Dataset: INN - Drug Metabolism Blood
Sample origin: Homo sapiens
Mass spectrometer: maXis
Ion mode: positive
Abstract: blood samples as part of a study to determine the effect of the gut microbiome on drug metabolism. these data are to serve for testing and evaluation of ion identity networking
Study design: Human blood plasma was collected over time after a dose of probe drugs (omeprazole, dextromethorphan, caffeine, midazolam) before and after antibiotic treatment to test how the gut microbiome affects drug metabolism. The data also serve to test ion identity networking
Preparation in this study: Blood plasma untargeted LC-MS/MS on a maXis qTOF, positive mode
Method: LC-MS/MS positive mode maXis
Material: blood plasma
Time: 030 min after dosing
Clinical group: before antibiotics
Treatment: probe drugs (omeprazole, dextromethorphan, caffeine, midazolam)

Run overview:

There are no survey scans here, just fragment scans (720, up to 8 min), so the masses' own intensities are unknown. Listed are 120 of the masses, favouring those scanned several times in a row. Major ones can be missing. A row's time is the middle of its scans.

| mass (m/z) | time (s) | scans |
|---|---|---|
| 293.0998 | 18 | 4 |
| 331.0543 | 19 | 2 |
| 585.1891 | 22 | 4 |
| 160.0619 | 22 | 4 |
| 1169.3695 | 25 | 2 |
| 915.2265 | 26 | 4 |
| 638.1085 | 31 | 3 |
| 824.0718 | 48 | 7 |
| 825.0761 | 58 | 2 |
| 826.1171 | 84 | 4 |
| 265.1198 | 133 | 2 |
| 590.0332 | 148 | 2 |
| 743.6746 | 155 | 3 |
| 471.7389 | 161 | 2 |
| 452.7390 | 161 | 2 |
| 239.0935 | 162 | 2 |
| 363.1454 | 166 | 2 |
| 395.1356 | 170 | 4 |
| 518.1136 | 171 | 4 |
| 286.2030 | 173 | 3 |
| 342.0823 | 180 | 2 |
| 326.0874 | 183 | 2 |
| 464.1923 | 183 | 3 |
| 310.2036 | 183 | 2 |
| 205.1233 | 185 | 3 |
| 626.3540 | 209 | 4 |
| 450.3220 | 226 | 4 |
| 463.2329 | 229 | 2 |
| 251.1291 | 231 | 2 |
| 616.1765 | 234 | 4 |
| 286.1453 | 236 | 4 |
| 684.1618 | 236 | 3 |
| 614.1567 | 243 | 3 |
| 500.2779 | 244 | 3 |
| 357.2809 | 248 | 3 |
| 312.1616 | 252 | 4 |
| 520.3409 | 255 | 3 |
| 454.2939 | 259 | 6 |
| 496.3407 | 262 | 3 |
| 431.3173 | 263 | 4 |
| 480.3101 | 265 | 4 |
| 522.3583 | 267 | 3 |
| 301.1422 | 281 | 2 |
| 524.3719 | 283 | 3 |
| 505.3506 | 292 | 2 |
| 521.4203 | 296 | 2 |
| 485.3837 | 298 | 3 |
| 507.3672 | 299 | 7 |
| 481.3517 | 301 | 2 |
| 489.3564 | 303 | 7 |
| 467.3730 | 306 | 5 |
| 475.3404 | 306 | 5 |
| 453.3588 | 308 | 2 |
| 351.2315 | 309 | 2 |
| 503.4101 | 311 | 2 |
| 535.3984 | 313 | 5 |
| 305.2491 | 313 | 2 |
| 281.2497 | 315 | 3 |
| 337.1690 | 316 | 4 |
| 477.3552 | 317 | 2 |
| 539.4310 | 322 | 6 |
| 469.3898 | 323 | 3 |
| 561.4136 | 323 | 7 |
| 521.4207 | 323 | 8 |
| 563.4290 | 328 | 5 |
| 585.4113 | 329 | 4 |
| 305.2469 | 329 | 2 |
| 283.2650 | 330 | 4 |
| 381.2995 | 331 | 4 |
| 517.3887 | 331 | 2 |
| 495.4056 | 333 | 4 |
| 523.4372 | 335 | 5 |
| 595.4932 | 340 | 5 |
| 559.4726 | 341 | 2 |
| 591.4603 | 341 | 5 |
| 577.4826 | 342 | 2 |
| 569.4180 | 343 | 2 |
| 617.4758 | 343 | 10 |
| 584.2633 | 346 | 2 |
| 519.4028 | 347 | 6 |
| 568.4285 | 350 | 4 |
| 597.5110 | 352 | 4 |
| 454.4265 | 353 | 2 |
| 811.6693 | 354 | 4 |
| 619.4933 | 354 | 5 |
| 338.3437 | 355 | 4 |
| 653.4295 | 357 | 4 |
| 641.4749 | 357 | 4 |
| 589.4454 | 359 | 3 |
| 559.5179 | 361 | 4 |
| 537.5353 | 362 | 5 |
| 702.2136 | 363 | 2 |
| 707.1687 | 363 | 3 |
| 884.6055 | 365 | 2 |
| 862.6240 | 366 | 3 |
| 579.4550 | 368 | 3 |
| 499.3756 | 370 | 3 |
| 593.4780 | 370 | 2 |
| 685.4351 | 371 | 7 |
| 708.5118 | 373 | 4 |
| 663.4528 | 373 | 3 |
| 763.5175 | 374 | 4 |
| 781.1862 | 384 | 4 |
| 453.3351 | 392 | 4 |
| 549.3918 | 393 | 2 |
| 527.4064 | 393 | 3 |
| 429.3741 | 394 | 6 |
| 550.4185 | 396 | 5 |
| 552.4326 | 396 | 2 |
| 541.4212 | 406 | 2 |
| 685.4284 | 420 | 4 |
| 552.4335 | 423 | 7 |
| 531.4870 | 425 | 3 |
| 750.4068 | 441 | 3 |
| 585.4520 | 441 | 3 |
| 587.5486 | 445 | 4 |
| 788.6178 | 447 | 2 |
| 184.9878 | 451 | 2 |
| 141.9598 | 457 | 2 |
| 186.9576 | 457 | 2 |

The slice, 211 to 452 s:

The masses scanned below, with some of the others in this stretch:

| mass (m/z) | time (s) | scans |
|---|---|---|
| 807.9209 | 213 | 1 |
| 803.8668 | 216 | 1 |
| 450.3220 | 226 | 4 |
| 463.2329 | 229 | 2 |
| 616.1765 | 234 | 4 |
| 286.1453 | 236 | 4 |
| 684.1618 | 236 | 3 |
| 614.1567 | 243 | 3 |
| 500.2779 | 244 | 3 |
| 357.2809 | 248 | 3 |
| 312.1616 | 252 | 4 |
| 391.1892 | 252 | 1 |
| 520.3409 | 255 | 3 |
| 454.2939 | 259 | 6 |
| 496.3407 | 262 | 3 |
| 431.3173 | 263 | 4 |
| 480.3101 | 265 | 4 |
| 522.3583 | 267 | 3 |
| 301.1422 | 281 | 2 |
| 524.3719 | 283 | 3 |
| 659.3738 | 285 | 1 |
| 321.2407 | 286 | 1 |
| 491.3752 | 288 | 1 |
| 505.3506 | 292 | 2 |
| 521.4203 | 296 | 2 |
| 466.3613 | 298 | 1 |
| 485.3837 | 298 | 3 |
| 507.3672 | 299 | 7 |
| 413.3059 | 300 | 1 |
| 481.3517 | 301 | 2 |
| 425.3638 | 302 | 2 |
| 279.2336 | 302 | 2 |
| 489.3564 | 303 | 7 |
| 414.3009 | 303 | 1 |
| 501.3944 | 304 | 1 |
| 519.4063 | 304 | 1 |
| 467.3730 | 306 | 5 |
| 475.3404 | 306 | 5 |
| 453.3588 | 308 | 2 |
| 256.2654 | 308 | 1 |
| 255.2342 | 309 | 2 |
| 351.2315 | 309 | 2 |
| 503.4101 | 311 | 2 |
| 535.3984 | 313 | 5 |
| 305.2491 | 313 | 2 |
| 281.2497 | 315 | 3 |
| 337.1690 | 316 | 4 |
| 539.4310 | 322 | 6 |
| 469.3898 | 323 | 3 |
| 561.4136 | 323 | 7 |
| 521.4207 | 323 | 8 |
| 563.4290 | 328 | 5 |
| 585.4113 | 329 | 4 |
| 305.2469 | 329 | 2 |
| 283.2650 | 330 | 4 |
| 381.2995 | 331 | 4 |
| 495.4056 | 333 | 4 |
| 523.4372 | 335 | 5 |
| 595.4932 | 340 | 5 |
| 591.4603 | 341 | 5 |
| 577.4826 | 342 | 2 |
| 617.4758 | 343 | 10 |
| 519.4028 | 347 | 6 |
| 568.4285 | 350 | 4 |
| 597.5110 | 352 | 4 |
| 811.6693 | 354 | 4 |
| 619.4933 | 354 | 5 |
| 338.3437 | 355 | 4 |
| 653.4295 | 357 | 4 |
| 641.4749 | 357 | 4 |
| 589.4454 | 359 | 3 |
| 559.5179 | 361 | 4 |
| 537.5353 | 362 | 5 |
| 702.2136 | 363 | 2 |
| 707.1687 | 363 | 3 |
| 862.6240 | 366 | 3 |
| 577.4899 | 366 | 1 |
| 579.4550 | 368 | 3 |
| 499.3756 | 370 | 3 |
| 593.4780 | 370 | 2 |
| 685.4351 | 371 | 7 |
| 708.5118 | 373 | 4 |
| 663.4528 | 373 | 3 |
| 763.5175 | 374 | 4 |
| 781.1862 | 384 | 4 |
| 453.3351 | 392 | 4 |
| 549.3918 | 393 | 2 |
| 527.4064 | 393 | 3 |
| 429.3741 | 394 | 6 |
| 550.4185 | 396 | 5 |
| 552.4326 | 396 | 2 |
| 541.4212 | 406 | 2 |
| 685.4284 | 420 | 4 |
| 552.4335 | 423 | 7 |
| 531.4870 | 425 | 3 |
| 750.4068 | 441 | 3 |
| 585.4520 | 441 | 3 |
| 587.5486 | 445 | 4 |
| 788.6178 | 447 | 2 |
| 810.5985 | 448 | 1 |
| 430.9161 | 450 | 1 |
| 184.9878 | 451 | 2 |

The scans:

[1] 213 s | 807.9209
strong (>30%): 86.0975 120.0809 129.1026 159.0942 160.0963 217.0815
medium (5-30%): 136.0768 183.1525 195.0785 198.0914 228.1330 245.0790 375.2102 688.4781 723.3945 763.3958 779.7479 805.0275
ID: Low-mass fragments fit 86.0975 C5H12N+. Commonly read as 86.0975 (leucine or isoleucine immonium), though other structures fit. Formula: undetermined. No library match.

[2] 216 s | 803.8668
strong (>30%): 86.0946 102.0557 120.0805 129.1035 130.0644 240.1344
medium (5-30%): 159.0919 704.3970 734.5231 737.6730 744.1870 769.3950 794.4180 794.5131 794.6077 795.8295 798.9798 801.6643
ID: Low-mass fragments fit 102.0557 C4H8NO2+, 86.0946 C5H12N+. Commonly read as 86.0946 (leucine or isoleucine immonium), though other structures fit. Formula: undetermined. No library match.

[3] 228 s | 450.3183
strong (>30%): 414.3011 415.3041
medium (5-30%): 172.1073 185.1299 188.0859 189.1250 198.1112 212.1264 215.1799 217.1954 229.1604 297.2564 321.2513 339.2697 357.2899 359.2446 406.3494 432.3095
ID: [M+H]+ of C26H43NO5: glycodeoxycholic acid, CC(CCC(=O)NCC(=O)O)C1CCC2C3CCC4CC(O)CCC4(C)C3CC(O)C12C, or an isomer much like it.
Possible structures for C26H43NO5 [M+H]+ (probability): glycodeoxycholic acid, CC(CCC(=O)NCC(=O)O)C1CCC2C3CCC4CC(O)CCC4(C)C3CC(O)C12C (0.48); Glycohyodeoxycholic acid, CC(CCC(=O)NCC(=O)O)C1CCC2C3CC(O)C4CC(O)CCC4(C)C3CCC12C (0.08); CC(CCC(=O)NCC(=O)O)C1CCC2C3C(O)CC4CCCCC4(C)C3CC(O)C12C (in silico) (0.04); Glycoursodeoxycholic acid, CC(CCC(=O)NCC(=O)O)C1CCC2C3C(O)CC4CC(O)CCC4(C)C3CCC12C (0.04); not listed (0.36)
Peak assignments: 432.3095 C26H42NO4+ (loss of H2O); 414.3011 C26H40NO3+ (loss of 2 H2O); 339.2697 C24H35O+; 297.2564 C22H33+; 229.1604 C16H21O+; 217.1954 C16H25+; 215.1799 C16H23+; 212.1264 C11H18NO3+; 198.1112 C10H16NO3+

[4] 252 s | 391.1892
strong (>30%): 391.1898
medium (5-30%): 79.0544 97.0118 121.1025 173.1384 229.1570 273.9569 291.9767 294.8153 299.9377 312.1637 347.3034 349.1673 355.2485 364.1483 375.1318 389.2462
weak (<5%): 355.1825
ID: Ion formula probably C23H28NaO4+. This ion alone may not settle the call.

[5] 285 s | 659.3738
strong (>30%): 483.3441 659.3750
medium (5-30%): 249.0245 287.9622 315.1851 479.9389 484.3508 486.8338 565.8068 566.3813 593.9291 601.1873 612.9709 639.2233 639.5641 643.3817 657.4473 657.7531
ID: Ion formula probably C35H56NaO10+. This scan alone may not settle the call.
Peak assignments: 659.3750 C35H56NaO10+ precursor; 483.3441 C29H48NaO4+

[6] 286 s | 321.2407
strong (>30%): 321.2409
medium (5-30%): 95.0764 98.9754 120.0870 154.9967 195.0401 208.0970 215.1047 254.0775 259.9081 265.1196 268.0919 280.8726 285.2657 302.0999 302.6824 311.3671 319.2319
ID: Ion formula probably C20H33O3+. This scan alone may not settle the call.

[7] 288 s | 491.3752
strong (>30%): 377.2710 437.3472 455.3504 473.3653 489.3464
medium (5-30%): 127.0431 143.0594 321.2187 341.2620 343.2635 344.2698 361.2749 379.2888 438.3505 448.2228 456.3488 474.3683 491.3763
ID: Ion formula probably C30H51O5+.
Peak assignments: 491.3763 C30H51O5+ precursor; 473.3653 C30H49O4+ (loss of H2O); 455.3504 C30H47O3+ (loss of 2 H2O); 379.2888 C23H39O4+; 377.2710 C23H37O4+; 361.2749 C23H37O3+; 343.2635 C23H35O2+

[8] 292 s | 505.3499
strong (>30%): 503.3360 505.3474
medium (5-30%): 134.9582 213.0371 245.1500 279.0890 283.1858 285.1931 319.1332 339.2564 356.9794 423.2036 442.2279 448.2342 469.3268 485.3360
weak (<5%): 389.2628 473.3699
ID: Ion formula probably C28H50NaO6+. This scan alone may not settle the call.

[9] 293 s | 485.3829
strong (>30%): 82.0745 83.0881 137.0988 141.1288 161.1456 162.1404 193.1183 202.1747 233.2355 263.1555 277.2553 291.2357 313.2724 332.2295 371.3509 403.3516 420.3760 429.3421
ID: Ion formula probably C28H53O6+. This ion alone may not settle the call. Much of the strong signal is not assigned to this ion.

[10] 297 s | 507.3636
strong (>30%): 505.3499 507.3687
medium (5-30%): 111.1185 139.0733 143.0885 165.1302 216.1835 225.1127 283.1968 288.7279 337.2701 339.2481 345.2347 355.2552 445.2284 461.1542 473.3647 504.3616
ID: Ion formula probably C28H52NaO6+. This scan alone may not settle the call.

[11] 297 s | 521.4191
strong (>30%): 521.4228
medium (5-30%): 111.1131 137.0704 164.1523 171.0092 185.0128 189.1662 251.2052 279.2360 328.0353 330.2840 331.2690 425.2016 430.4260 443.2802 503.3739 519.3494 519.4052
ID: Ion formula probably C32H57O5+. This scan alone may not settle the call. Much of the strong signal is not assigned to this ion.

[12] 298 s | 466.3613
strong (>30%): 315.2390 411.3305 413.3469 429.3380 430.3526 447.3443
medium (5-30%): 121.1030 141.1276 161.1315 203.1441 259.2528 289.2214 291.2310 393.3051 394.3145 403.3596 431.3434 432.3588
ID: Ion formula probably C28H49O5+. What was isolated is the M+1 isotope of that ion.

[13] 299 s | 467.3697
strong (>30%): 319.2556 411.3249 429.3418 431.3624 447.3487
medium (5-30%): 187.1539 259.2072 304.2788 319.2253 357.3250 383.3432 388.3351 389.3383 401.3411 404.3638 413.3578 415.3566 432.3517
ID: Ion formula probably C28H51O5+. This scan alone may not settle the call. Much of the strong signal is not assigned to this ion.

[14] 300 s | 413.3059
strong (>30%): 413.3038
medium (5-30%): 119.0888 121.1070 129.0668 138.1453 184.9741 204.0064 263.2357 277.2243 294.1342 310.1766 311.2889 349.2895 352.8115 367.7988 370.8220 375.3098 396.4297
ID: Ion formula probably C27H41O3+. This scan alone may not settle the call.

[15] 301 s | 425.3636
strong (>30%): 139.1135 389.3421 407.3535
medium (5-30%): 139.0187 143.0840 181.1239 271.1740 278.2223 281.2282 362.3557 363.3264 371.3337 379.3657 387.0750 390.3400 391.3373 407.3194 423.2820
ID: Ion formula probably C26H49O4+.
Peak assignments: 407.3535 C26H47O3+ (loss of H2O); 389.3421 C26H45O2+ (loss of 2 H2O); 371.3337 C26H43O+ (loss of 3 H2O); 363.3264 C24H43O2+ (loss of C2H6O2); 181.1239 C11H17O2+; 143.0840 C11H11+; 139.1135 C9H15O+

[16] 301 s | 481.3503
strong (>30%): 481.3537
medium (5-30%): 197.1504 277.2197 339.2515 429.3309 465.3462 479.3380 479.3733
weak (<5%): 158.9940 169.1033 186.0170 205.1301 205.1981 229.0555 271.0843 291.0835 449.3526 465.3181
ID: Formula: undetermined. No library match.

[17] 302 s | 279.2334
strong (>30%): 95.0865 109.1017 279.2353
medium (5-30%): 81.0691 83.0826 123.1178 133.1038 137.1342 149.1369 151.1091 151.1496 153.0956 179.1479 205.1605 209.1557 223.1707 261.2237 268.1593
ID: The ion is C18H31O2+.
Peak assignments: 261.2237 C18H29O+ (loss of H2O); 223.1707 C14H23O2+ (loss of C4H8); 209.1557 C13H21O2+ (loss of C5H10); 205.1605 C14H21O+ (loss of C4H10O); 151.1496 C11H19+; 137.1342 C10H17+; 123.1178 C9H15+; 109.1017 C8H13+; 95.0865 C7H11+; 81.0691 C6H9+

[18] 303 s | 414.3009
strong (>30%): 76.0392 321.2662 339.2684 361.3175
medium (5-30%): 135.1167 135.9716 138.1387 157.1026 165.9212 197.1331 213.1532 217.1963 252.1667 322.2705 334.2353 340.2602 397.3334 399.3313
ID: Ion formula probably C26H40NO3+.
Peak assignments: 340.2602 C23H34NO+ (loss of C3H6O2); 339.2684 C24H35O+ (loss of C2H5NO2); 334.2353 C20H32NO3+ (loss of C6H8); 217.1963 C16H25+; 197.1331 C15H17+; 157.1026 C12H13+; 135.1167 C10H15+; 76.0392 C2H6NO2+

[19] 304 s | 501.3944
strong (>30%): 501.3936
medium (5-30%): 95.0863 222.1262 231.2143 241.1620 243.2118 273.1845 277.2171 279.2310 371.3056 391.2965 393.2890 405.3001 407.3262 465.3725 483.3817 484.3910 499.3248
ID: Ion formula probably C32H53O4+. This scan alone may not settle the call.
Peak assignments: 501.3936 C32H53O4+ precursor; 483.3817 C32H51O3+ (loss of H2O); 465.3725 C32H49O2+ (loss of 2 H2O); 407.3262 C29H43O+; 405.3001 C25H41O4+ (loss of C7H12); 279.2310 C18H31O2+; 277.2171 C18H29O2+; 273.1845 C18H25O2+; 243.2118 C18H27+; 95.0863 C7H11+

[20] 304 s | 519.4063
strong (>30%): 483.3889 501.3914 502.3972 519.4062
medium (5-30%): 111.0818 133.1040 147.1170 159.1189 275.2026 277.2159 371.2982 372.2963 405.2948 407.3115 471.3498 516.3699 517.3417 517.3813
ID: Ion C32H55O5+, likely [M+H]+ of C32H54O5; structure open. This scan alone may not settle the call.
Peak assignments: 519.4062 C32H55O5+ precursor; 501.3914 C32H53O4+ (loss of H2O); 483.3889 C32H51O3+ (loss of 2 H2O); 471.3498 C30H47O4+; 407.3115 C25H43O4+; 371.2982 C25H39O2+; 277.2159 C18H29O2+; 275.2026 C18H27O2+; 147.1170 C11H15+; 111.0818 C7H11O+

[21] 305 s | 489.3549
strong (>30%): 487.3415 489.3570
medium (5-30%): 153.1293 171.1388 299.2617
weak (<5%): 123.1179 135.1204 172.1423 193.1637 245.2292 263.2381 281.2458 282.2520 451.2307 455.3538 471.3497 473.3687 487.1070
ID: The ion is C30H49O5+. This scan alone may not settle the call.

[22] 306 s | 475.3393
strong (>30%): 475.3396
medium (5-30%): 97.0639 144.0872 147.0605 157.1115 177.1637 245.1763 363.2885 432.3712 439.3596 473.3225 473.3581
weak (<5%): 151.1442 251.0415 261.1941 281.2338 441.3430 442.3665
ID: Ion formula probably C29H47O5+. This scan alone may not settle the call.

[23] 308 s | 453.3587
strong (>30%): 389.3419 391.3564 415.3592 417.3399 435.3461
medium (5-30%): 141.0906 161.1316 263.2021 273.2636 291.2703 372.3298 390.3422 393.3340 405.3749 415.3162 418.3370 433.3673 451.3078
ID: Ion formula probably C27H49O5+.
Peak assignments: 435.3461 C27H47O4+ (loss of H2O); 417.3399 C27H45O3+ (loss of 2 H2O); 393.3340 C25H45O3+ (loss of C2H4O2); 391.3564 C26H47O2+ (loss of CH2O3); 389.3419 C26H45O2+ (loss of CH2O2 + H2O); 291.2703 C20H35O+; 263.2021 C17H27O2+; 161.1316 C12H17+; 141.0906 C8H13O2+

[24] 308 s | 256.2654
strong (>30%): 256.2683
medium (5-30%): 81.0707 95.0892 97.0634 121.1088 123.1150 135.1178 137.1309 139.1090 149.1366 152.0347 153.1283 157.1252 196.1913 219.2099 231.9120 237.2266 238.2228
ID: Formula: undetermined. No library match.

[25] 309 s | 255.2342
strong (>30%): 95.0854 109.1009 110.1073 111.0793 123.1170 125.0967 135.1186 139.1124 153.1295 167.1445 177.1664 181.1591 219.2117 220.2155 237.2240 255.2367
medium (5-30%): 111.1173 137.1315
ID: Mass differences fit H2O to 237.2240, 2 H2O to 219.2117. Ranked ion formulas (unconfirmed): C16H31O2+, score 0.81. Assuming C16H31O2+: fragment formulas: 237.2240 C16H29O+, 219.2117 C16H27+, 181.1591 C12H21O+, 167.1445 C11H19O+, 139.1124 C9H15O+, 137.1315 C10H17+, 135.1186 C10H15+, 125.0967 C8H13O+, 123.1170 C9H15+, 111.1173 C8H15+, 111.0793 C7H11O+, 109.1009 C8H13+, 95.0854 C7H11+. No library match.

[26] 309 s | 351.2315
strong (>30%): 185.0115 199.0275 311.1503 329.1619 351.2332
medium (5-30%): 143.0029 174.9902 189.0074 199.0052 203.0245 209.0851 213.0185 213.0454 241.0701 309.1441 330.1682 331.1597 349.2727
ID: Ion formula probably C22H32NaO2+. This ion alone may not settle the call. Much of the strong signal is not assigned to this ion.

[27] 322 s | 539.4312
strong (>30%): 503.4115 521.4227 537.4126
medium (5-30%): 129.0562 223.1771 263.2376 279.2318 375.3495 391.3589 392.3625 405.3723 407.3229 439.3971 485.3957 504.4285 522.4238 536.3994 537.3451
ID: Ion formula probably C32H59O6+. This scan alone may not settle the call.
Peak assignments: 521.4227 C32H57O5+ (loss of H2O); 503.4115 C32H55O4+ (loss of 2 H2O); 485.3957 C32H53O3+ (loss of 3 H2O); 439.3971 C31H51O+; 405.3723 C27H49O2+; 391.3589 C26H47O2+; 375.3495 C22H47O4+; 279.2318 C18H31O2+; 263.2376 C18H31O+; 129.0562 C6H9O3+

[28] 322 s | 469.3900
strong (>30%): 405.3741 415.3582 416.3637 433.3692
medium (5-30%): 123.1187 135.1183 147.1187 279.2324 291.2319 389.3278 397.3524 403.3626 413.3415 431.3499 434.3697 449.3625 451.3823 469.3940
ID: Ion formula probably C28H53O5+.
Peak assignments: 469.3940 C28H53O5+ precursor; 451.3823 C28H51O4+ (loss of H2O); 433.3692 C28H49O3+ (loss of 2 H2O); 415.3582 C28H47O2+ (loss of 3 H2O); 405.3741 C27H49O2+ (loss of CH2O2 + H2O); 389.3278 C22H45O5+ (loss of C6H8); 279.2324 C18H31O2+; 147.1187 C11H15+; 135.1183 C10H15+; 123.1187 C9H15+

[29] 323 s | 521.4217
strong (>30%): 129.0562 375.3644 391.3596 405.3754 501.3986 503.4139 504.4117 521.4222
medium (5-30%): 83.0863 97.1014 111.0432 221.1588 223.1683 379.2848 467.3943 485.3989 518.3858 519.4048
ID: Ion formula probably C32H57O5+. This scan alone may not settle the call.
Peak assignments: 521.4222 C32H57O5+ precursor; 503.4139 C32H55O4+ (loss of H2O); 485.3989 C32H53O3+ (loss of 2 H2O); 405.3754 C27H49O2+; 391.3596 C26H47O2+; 379.2848 C23H39O4+; 375.3644 C26H47O+; 223.1683 C14H23O2+; 129.0562 C6H9O3+; 111.0432 C6H7O2+; 97.1014 C7H13+; 83.0863 C6H11+

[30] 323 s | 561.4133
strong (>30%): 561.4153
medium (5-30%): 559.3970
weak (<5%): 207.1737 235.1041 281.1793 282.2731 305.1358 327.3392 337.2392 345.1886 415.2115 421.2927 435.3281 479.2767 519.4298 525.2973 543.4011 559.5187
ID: Ion formula probably C32H58NaO6+. This scan alone may not settle the call.

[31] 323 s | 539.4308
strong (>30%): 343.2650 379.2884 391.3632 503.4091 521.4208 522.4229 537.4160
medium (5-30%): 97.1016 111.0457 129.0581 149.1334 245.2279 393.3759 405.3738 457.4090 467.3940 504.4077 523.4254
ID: Ion formula probably C32H59O6+.
Possible structures for C32H58O6 [M+H]+ (probability): 13,20-dioxodotriacontanedioic acid, O=C(O)CCCCCCCCCCCC(=O)CCCCCCC(=O)CCCCCCCCCCCC(=O)O (0.17); 2-octyl-4-oxo-6-(6-oxoheptadecyl)heptanedioic acid, CCCCCCCCCCCC(=O)CCCCCC(CC(=O)CC(CCCCCCCC)C(=O)O)C(=O)O (0.05); not listed (0.78)
Peak assignments: 521.4208 C32H57O5+ (loss of H2O); 503.4091 C32H55O4+ (loss of 2 H2O); 467.3940 C32H51O2+; 457.4090 C31H53O2+; 405.3738 C27H49O2+; 393.3759 C26H49O2+; 379.2884 C23H39O4+; 245.2279 C18H29+; 149.1334 C11H17+; 111.0457 C6H7O2+; 97.1016 C7H13+

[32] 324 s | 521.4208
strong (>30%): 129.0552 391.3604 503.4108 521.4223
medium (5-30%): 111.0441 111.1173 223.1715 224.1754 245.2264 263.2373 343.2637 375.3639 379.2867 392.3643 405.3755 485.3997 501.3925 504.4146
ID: Ion formula probably C32H57O5+. This scan alone may not settle the call.
Peak assignments: 521.4223 C32H57O5+ precursor; 503.4108 C32H55O4+ (loss of H2O); 485.3997 C32H53O3+ (loss of 2 H2O); 405.3755 C27H49O2+; 391.3604 C26H47O2+; 379.2867 C23H39O4+; 375.3639 C26H47O+; 263.2373 C18H31O+; 245.2264 C18H29+; 223.1715 C14H23O2+; 129.0552 C6H9O3+; 111.1173 C8H15+; 111.0441 C6H7O2+

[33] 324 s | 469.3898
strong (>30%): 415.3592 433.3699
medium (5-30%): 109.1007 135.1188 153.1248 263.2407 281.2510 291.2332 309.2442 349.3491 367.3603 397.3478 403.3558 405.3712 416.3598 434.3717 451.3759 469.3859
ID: Ion formula probably C28H53O5+.
Peak assignments: 469.3859 C28H53O5+ precursor; 451.3759 C28H51O4+ (loss of H2O); 433.3699 C28H49O3+ (loss of 2 H2O); 415.3592 C28H47O2+ (loss of 3 H2O); 405.3712 C27H49O2+ (loss of CH2O2 + H2O); 403.3558 C27H47O2+; 397.3478 C28H45O+; 367.3603 C24H47O2+; 349.3491 C24H45O+; 309.2442 C19H33O3+; 109.1007 C8H13+

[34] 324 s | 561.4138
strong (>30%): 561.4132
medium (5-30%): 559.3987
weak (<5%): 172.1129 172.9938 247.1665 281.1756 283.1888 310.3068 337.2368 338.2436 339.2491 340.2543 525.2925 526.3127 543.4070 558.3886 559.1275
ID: Ion formula probably C32H58NaO6+. This scan alone may not settle the call.

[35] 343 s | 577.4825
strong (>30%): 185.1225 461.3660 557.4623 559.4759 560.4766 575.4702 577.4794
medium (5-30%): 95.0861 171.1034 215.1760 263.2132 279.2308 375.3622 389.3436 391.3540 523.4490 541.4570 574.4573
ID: Ion formula probably C36H65O5+.
Peak assignments: 577.4794 C36H65O5+ precursor; 559.4759 C36H63O4+ (loss of H2O); 541.4570 C36H61O3+ (loss of 2 H2O); 523.4490 C36H59O2+ (loss of 3 H2O); 461.3660 C29H49O4+; 391.3540 C26H47O2+; 389.3436 C26H45O2+; 375.3622 C26H47O+; 279.2308 C18H31O2+; 171.1034 C9H15O3+; 95.0861 C7H11+

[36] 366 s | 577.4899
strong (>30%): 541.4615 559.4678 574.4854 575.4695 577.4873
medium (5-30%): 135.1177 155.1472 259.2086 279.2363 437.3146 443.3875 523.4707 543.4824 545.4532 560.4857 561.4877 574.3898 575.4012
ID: Ion formula probably C36H65O5+. This scan alone may not settle the call.

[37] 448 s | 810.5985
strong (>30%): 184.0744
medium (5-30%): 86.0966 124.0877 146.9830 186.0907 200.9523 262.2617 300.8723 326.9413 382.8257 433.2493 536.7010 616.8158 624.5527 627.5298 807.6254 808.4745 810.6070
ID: The ion is C44H86NNaO8P+. This ion alone may not settle the call.
Peak assignments: 810.6070 C44H86NNaO8P+ precursor; 86.0966 C5H12N+

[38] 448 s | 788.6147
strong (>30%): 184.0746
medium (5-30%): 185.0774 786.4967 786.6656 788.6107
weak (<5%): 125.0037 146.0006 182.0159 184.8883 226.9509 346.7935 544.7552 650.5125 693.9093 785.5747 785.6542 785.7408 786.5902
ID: phosphatidylcholine; PC 36:1; C44H86NO8P; [M+H]+. Only the total of carbons and double bonds is known.

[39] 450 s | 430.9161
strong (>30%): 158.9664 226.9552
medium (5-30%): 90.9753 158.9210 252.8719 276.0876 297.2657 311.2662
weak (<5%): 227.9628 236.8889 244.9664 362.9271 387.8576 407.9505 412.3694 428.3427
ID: Reads as salt cluster ion.

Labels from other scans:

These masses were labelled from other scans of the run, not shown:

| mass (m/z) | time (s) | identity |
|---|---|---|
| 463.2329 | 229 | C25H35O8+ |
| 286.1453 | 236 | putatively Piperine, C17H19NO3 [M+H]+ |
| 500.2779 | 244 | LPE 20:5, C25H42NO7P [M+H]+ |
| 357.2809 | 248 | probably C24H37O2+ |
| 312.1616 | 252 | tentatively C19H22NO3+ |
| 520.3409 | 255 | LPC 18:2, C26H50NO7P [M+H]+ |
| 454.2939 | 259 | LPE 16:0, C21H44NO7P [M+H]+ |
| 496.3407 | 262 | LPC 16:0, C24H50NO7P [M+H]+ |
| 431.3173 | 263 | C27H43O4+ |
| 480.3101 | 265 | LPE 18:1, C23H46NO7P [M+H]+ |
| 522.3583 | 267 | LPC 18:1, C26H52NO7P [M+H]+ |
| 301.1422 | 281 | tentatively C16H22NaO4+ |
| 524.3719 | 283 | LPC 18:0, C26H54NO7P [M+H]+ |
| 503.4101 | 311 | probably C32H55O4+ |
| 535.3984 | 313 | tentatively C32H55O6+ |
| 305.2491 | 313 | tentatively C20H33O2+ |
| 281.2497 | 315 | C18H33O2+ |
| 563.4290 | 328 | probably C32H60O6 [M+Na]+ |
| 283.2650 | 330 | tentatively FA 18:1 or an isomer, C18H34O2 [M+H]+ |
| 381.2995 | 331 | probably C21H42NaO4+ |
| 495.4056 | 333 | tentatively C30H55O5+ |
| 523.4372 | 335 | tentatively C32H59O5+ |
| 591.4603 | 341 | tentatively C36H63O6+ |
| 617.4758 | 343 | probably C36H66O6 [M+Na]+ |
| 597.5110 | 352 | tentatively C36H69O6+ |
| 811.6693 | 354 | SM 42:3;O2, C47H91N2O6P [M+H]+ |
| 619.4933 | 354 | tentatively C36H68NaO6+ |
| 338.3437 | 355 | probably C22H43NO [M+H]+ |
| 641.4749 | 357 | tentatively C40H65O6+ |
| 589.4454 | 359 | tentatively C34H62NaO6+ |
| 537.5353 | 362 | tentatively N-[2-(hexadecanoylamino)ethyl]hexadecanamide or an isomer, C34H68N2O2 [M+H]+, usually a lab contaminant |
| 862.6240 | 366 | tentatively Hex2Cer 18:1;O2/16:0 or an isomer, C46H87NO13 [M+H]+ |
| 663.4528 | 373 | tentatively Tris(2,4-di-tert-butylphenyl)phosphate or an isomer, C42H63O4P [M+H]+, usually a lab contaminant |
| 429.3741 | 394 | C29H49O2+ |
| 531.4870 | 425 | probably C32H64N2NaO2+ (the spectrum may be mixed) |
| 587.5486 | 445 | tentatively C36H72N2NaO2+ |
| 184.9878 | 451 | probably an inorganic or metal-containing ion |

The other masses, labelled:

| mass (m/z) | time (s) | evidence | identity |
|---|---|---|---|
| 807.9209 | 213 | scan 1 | no label |
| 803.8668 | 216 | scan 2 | no label |
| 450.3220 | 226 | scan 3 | glycodeoxycholic acid or an isomer, C26H43NO5 [M+H]+ |
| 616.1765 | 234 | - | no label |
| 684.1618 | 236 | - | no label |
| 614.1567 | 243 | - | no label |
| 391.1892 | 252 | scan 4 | tentatively C23H28NaO4+ |
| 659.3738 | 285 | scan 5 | tentatively C35H56NaO10+ |
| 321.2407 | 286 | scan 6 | tentatively C20H33O3+ |
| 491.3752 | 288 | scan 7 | tentatively C30H51O5+ |
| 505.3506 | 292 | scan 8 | tentatively C28H50NaO6+ |
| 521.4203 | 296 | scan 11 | tentatively C32H57O5+ (the spectrum may be mixed) |
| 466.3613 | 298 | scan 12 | perhaps an isotope peak of C28H49O5+ |
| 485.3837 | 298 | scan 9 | tentatively C28H53O6+ (the spectrum may be mixed) |
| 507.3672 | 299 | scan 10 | tentatively C28H52NaO6+ |
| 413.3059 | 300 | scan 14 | tentatively C27H41O3+ |
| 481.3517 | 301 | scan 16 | no label |
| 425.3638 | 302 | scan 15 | tentatively C26H49O4+ |
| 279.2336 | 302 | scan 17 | C18H31O2+ |
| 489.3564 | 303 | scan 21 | probably C30H49O5+ |
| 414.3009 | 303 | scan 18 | tentatively C26H40NO3+ |
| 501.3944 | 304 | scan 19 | tentatively C32H53O4+ |
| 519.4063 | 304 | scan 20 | probably C32H54O5 [M+H]+ |
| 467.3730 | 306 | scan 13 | tentatively C28H51O5+ (the spectrum may be mixed) |
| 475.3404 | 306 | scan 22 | tentatively C29H47O5+ |
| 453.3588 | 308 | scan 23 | tentatively C27H49O5+ |
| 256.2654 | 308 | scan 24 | no label |
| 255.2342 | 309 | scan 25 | no label |
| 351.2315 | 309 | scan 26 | tentatively C22H32NaO2+ (the spectrum may be mixed) |
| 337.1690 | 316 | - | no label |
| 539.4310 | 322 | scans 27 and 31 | tentatively C32H59O6+ |
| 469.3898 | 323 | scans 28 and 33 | tentatively C28H53O5+ |
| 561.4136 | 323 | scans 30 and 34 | tentatively C32H58NaO6+ |
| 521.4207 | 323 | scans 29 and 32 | tentatively C32H57O5+ |
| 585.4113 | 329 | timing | probably [M+2Na-H]+ of the molecule that gives 563.4290 (C32H60O6) |
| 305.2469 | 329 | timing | probably [M+Na]+ of the molecule that gives 283.2650 (tentatively FA 18:1 or an isomer) |
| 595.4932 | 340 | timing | probably [M+H]+ of the molecule that gives 617.4758 (C36H66O6) |
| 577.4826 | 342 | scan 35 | tentatively C36H65O5+ |
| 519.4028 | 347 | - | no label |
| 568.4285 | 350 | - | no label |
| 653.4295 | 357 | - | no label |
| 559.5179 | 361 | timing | probably [M+Na]+ of the molecule that gives 537.5353 (tentatively N-[2-(hexadecanoylamino)ethyl]hexadecanamide or an isomer), usually a lab contaminant |
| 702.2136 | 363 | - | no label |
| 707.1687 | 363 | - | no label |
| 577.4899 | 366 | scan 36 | tentatively C36H65O5+ |
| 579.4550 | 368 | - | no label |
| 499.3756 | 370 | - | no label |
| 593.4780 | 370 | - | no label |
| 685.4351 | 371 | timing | probably [M+Na]+ of the molecule that gives 663.4528 (tentatively Tris(2,4-di-tert-butylphenyl)phosphate or an isomer), usually a lab contaminant |
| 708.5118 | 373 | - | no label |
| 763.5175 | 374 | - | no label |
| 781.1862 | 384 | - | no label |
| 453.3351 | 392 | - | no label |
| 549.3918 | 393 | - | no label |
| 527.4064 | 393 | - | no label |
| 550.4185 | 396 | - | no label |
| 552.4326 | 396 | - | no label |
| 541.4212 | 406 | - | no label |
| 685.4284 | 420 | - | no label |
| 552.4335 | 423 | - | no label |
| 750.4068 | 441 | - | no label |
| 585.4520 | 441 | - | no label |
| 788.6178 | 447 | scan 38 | PC 36:1, C44H86NO8P [M+H]+ |
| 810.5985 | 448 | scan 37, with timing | probably [M+Na]+ of the molecule that gives 788.6178 (PC 36:1) |
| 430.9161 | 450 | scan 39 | probably a salt cluster ion |

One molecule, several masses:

- At 328 s, 2 masses probably come from one molecule, C32H60O6: 563.4290 [M+Na]+ and 585.4113 [M+2Na-H]+.
- At 330 s, 2 masses probably come from one molecule, tentatively FA 18:1 or an isomer (C18H34O2): 283.2650 [M+H]+ and 305.2469 [M+Na]+.
- At 343 s, 2 masses probably come from one molecule, C36H66O6: 617.4758 [M+Na]+ and 595.4932 [M+H]+.
- At 362 s, 2 masses probably come from one molecule, tentatively N-[2-(hexadecanoylamino)ethyl]hexadecanamide or an isomer (C34H68N2O2), usually a lab contaminant: 537.5353 [M+H]+ and 559.5179 [M+Na]+.
- At 373 s, 2 masses probably come from one molecule, tentatively Tris(2,4-di-tert-butylphenyl)phosphate or an isomer (C42H63O4P), usually a lab contaminant: 663.4528 [M+H]+ and 685.4351 [M+Na]+.
- At 447 s, 2 masses probably come from one molecule, PC 36:1 (C44H86NO8P): 788.6178 [M+H]+ and 810.5985 [M+Na]+.